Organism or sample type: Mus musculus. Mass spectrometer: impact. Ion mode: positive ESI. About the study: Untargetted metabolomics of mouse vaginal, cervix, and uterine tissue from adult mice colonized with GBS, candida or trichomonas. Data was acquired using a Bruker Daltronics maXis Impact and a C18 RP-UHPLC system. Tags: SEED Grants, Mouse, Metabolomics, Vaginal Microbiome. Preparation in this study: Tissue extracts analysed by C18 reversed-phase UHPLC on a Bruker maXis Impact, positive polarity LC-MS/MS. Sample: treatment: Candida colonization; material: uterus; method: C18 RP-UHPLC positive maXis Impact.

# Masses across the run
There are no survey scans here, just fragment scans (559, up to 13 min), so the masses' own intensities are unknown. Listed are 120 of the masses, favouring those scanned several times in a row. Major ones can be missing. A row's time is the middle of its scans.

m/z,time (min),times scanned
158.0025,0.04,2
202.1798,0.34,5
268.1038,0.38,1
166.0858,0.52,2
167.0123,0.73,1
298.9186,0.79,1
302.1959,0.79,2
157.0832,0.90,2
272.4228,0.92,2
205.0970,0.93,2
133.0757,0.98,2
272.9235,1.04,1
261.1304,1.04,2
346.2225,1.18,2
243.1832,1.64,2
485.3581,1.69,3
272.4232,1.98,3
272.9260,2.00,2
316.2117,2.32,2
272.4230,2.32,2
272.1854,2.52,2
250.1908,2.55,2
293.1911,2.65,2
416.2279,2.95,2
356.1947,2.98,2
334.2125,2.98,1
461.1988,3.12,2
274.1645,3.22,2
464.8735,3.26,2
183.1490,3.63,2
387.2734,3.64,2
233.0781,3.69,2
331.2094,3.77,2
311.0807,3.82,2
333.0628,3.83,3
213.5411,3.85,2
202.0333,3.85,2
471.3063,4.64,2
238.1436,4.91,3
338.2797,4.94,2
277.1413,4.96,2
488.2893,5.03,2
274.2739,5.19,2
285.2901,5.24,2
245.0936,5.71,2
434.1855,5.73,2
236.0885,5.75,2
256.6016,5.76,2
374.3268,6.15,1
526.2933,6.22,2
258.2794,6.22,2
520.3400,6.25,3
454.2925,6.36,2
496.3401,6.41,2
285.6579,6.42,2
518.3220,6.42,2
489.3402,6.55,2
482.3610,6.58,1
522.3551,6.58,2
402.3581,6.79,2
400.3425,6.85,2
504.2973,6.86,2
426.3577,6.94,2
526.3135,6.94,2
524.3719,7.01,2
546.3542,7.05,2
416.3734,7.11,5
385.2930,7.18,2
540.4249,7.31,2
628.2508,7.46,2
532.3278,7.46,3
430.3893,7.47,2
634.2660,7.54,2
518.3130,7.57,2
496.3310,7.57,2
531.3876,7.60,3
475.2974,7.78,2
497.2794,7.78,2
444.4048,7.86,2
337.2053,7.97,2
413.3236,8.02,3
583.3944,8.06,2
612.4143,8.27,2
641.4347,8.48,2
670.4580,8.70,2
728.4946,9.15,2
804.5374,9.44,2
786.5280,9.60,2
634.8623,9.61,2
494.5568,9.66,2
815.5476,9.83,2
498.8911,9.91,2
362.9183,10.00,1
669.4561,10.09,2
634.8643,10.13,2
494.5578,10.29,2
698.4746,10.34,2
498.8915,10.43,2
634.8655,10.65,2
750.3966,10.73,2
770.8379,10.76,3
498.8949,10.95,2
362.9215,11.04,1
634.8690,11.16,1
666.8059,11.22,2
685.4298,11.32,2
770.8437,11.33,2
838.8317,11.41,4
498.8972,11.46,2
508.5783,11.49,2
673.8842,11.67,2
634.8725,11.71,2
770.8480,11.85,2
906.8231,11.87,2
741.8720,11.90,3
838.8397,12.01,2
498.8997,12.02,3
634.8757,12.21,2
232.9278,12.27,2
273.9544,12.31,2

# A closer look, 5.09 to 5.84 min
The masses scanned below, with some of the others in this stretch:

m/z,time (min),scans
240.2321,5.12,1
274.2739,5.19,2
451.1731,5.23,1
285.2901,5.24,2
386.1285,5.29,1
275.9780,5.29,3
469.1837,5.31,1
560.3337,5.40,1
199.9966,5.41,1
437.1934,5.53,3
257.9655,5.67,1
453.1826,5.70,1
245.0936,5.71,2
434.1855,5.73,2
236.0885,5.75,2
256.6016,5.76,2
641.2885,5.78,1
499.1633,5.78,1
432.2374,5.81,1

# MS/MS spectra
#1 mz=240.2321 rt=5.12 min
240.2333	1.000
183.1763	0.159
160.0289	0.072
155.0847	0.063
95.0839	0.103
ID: Ion formula C15H30NO+; adduct and structure open. A better scan would help confirm this.

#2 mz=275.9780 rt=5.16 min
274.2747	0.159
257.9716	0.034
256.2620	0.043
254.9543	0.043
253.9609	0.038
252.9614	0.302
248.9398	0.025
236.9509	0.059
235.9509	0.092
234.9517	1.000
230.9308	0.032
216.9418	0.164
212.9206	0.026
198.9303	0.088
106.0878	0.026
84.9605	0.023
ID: Likely inorganic or metal-containing ion.

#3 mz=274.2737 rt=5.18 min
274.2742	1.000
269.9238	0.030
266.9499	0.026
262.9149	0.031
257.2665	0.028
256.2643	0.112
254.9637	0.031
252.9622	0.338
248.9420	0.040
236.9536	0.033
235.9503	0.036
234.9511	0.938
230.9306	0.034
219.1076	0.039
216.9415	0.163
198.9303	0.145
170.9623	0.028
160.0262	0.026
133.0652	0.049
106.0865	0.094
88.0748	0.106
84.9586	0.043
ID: Ion formula C16H36NO2+; adduct and structure open. Much of the strong signal is not assigned to this ion.

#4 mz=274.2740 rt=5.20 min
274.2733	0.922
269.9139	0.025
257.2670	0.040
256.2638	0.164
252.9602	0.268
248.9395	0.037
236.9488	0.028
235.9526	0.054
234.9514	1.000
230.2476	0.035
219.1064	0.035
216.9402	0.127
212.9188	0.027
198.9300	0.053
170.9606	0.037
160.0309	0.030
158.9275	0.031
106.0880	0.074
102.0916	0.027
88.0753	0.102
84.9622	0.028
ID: Ion formula C16H36NO2+; adduct and structure open. Much of the strong signal is not assigned to this ion.

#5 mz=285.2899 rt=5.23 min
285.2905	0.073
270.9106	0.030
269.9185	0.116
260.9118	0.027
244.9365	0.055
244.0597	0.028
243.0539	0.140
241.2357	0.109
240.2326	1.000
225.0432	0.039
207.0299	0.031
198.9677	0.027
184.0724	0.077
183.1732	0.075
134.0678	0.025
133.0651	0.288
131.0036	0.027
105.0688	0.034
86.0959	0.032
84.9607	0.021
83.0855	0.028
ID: Assigned ions: 240.2326 C15H30NO+, 183.1732 C12H23O+. Ion C17H37N2O+, likely [M+H]+ of C17H36N2O; structure open.
Structure candidates for C17H36N2O [M+H]+, most likely first:
  N-[3-(Dimethylamino)propyl]dodecanamide, CCCCCCCCCCCC(=O)NCCCN(C)C, p=10%
  N-[2-(dimethylamino)ethyl]tridecanamide, CCCCCCCCCCCCC(=O)NCCN(C)C, p=4%
  none of these, p=86%

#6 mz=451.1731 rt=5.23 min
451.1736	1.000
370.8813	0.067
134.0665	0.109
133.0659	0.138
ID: Ion formula C24H28NaO7+; adduct and structure open. Another ion of the same compound would help confirm this.

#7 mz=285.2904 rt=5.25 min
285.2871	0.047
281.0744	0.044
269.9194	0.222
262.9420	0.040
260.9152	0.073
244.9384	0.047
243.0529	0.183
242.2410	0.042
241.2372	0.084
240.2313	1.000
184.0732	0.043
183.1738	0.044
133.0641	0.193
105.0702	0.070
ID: Ion C17H37N2O+, likely [M+H]+ of C17H36N2O; structure open.
Structure candidates for C17H36N2O [M+H]+, most likely first:
  N-[3-(Dimethylamino)propyl]dodecanamide, CCCCCCCCCCCC(=O)NCCCN(C)C, p=13%
  N-[2-(dimethylamino)ethyl]tridecanamide, CCCCCCCCCCCCC(=O)NCCN(C)C, p=9%
  none of these, p=78%

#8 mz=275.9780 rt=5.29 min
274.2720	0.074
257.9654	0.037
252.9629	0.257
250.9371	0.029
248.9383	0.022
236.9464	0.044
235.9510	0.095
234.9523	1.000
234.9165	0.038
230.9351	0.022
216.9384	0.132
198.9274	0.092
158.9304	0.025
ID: Likely inorganic or metal-containing ion.

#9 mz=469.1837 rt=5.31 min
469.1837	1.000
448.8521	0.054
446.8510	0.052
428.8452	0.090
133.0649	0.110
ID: Best ion formula, uncertain: C24H30NaO8+.

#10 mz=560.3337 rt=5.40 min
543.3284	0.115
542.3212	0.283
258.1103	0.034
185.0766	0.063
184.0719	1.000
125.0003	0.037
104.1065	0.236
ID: Ion C28H51NO8P+, likely [M+H]+ of C28H50NO8P; structure open.

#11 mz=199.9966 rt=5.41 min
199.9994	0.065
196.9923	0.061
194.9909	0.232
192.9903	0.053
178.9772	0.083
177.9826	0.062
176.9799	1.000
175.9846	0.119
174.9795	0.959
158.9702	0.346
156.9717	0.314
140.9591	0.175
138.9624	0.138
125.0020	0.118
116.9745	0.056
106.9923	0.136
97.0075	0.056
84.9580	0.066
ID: Likely inorganic or metal-containing ion.

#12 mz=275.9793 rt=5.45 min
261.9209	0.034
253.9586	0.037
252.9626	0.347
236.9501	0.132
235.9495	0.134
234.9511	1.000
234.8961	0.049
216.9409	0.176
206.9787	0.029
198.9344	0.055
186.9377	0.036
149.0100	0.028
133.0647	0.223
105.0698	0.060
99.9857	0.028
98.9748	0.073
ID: Likely inorganic or metal-containing ion.

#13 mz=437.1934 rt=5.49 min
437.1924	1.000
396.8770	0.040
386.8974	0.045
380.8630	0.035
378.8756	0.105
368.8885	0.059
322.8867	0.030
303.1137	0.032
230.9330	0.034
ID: Best ion formula, uncertain: C24H30NaO6+.

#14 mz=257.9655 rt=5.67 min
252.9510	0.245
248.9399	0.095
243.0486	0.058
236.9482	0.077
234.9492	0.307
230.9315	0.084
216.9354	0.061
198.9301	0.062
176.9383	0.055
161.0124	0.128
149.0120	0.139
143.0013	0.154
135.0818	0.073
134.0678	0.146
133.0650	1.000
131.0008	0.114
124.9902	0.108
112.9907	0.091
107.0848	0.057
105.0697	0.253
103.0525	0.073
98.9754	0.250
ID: Likely inorganic or metal-containing ion. A better scan would help confirm this.

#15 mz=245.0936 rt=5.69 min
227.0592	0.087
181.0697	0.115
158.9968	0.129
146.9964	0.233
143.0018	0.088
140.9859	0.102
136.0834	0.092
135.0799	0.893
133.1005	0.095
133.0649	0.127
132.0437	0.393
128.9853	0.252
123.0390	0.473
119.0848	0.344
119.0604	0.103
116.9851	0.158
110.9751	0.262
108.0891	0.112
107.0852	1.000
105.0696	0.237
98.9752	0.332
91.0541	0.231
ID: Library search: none. Formula: undetermined.

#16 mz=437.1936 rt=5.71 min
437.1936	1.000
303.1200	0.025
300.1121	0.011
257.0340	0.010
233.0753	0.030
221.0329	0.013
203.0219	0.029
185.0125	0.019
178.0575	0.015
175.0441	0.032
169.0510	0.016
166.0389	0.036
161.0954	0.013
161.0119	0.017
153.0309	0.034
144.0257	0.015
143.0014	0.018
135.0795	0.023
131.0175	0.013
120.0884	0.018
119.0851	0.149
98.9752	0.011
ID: [M+Na]+ of C24H30O6; a weak lead is Dimethyldibenzylidene sorbitol, Cc1ccc(C2OC3COC(c4ccc(C)c(C)c4)OC3C(C(O)CO)O2)cc1C or something close to it.
Structure candidates for C24H30O6 [M+Na]+, most likely first:
  Dimethyldibenzylidene sorbitol, Cc1ccc(C2OC3COC(c4ccc(C)c(C)c4)OC3C(C(O)CO)O2)cc1C, p=19%
  Cc1ccc(C2OCC(C3OC(c4ccc(C)c(C)c4)OC3C(O)CO)O2)cc1C, p=6%
  Cc1ccc(C2OC3COC(c4ccc(C)cc4C)OC3C(C(O)CO)O2)c(C)c1, p=5%
  Cc1cc(C)cc(C2OC3COC(c4cc(C)cc(C)c4)OC3C(C(O)CO)O2)c1, p=5%
  CCc1ccc(C2OC3COC(c4ccc(CC)cc4)OC3C(C(O)CO)O2)cc1, p=5%
  none of these, p=60%

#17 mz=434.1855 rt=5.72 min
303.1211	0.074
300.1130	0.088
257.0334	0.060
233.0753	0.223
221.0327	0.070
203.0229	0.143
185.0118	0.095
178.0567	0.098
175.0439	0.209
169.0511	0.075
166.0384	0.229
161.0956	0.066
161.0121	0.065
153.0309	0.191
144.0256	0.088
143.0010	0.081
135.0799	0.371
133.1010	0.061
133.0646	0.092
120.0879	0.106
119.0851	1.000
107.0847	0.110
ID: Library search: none. Formula: undetermined.

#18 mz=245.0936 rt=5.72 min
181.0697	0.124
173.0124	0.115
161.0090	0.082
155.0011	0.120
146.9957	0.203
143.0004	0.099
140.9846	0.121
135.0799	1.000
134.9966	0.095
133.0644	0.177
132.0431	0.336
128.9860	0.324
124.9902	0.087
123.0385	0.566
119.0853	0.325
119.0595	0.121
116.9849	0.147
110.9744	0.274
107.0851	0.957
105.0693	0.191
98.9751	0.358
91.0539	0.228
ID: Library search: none. Formula: undetermined.

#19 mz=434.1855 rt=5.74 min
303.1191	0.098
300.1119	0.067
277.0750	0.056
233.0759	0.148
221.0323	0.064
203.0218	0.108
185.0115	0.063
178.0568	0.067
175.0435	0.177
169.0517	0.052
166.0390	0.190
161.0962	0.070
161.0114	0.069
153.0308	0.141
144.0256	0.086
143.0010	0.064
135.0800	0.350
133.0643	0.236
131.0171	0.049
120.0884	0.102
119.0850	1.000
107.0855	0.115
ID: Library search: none. Formula: undetermined.

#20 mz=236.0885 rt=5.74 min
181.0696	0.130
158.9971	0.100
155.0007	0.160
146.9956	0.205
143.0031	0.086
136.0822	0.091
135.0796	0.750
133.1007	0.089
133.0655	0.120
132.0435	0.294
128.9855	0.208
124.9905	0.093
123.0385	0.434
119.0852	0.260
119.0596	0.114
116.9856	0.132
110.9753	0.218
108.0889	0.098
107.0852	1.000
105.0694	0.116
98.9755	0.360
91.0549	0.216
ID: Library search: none. Formula: undetermined.

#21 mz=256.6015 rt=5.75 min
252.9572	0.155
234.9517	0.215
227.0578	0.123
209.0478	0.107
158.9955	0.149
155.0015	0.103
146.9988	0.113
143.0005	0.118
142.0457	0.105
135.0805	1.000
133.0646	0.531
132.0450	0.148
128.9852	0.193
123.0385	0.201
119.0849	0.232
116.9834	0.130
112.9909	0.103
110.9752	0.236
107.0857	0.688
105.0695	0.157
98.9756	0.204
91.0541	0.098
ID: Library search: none. Formula: undetermined.

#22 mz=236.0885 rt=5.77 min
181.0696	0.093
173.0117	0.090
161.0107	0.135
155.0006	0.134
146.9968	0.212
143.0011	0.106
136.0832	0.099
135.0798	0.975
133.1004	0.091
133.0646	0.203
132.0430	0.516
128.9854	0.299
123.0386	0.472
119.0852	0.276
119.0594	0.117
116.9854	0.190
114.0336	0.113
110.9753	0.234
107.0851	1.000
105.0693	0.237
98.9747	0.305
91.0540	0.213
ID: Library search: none. Formula: undetermined.

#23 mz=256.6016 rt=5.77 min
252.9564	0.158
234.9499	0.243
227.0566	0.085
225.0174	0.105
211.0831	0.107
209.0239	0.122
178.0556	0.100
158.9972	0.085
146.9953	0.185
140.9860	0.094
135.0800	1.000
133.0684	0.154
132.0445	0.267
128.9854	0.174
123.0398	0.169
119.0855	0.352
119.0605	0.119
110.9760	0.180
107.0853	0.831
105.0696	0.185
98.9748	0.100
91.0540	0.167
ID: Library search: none. Formula: undetermined.

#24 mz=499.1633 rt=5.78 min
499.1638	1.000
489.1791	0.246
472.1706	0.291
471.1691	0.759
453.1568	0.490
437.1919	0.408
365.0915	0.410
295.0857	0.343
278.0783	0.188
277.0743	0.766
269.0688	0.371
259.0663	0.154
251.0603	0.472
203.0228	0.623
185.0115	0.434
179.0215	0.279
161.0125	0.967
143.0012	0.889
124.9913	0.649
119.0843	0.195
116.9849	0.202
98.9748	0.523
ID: Likely metal adduct ion.

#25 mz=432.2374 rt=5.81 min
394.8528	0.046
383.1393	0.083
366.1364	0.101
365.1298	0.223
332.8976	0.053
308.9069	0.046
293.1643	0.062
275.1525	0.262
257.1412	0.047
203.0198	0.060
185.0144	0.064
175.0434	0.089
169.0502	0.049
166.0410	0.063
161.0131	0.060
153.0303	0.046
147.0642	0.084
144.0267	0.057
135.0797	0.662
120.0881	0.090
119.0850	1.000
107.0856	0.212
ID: Ion formula C24H34NO6+; adduct and structure open. A better scan would help confirm this.

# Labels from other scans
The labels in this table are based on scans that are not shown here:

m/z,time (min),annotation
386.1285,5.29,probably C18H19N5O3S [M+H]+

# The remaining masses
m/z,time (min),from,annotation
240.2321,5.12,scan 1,probably C15H30NO+
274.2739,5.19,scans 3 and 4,probably C16H36NO2+ (the spectrum may be mixed)
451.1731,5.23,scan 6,probably C24H28NaO7+
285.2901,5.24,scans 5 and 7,probably C17H36N2O [M+H]+
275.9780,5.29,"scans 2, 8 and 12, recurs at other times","probably an inorganic or metal-containing ion (perhaps background, or a peak's tail)"
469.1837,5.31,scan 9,tentatively C24H30NaO8+
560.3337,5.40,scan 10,probably C28H50NO8P [M+H]+
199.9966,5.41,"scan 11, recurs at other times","probably an inorganic or metal-containing ion (perhaps background, or a peak's tail)"
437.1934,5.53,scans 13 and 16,"tentatively Dimethyldibenzylidene sorbitol or an isomer, C24H30O6 [M+Na]+"
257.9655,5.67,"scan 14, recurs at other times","probably an inorganic or metal-containing ion (perhaps background, or a peak's tail)"
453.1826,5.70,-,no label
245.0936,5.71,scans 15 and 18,no label
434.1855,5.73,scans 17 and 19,no label
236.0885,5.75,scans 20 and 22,no label
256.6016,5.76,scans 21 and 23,no label
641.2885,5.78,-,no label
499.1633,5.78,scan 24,probably a metal adduct ion
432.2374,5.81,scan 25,probably C24H34NO6+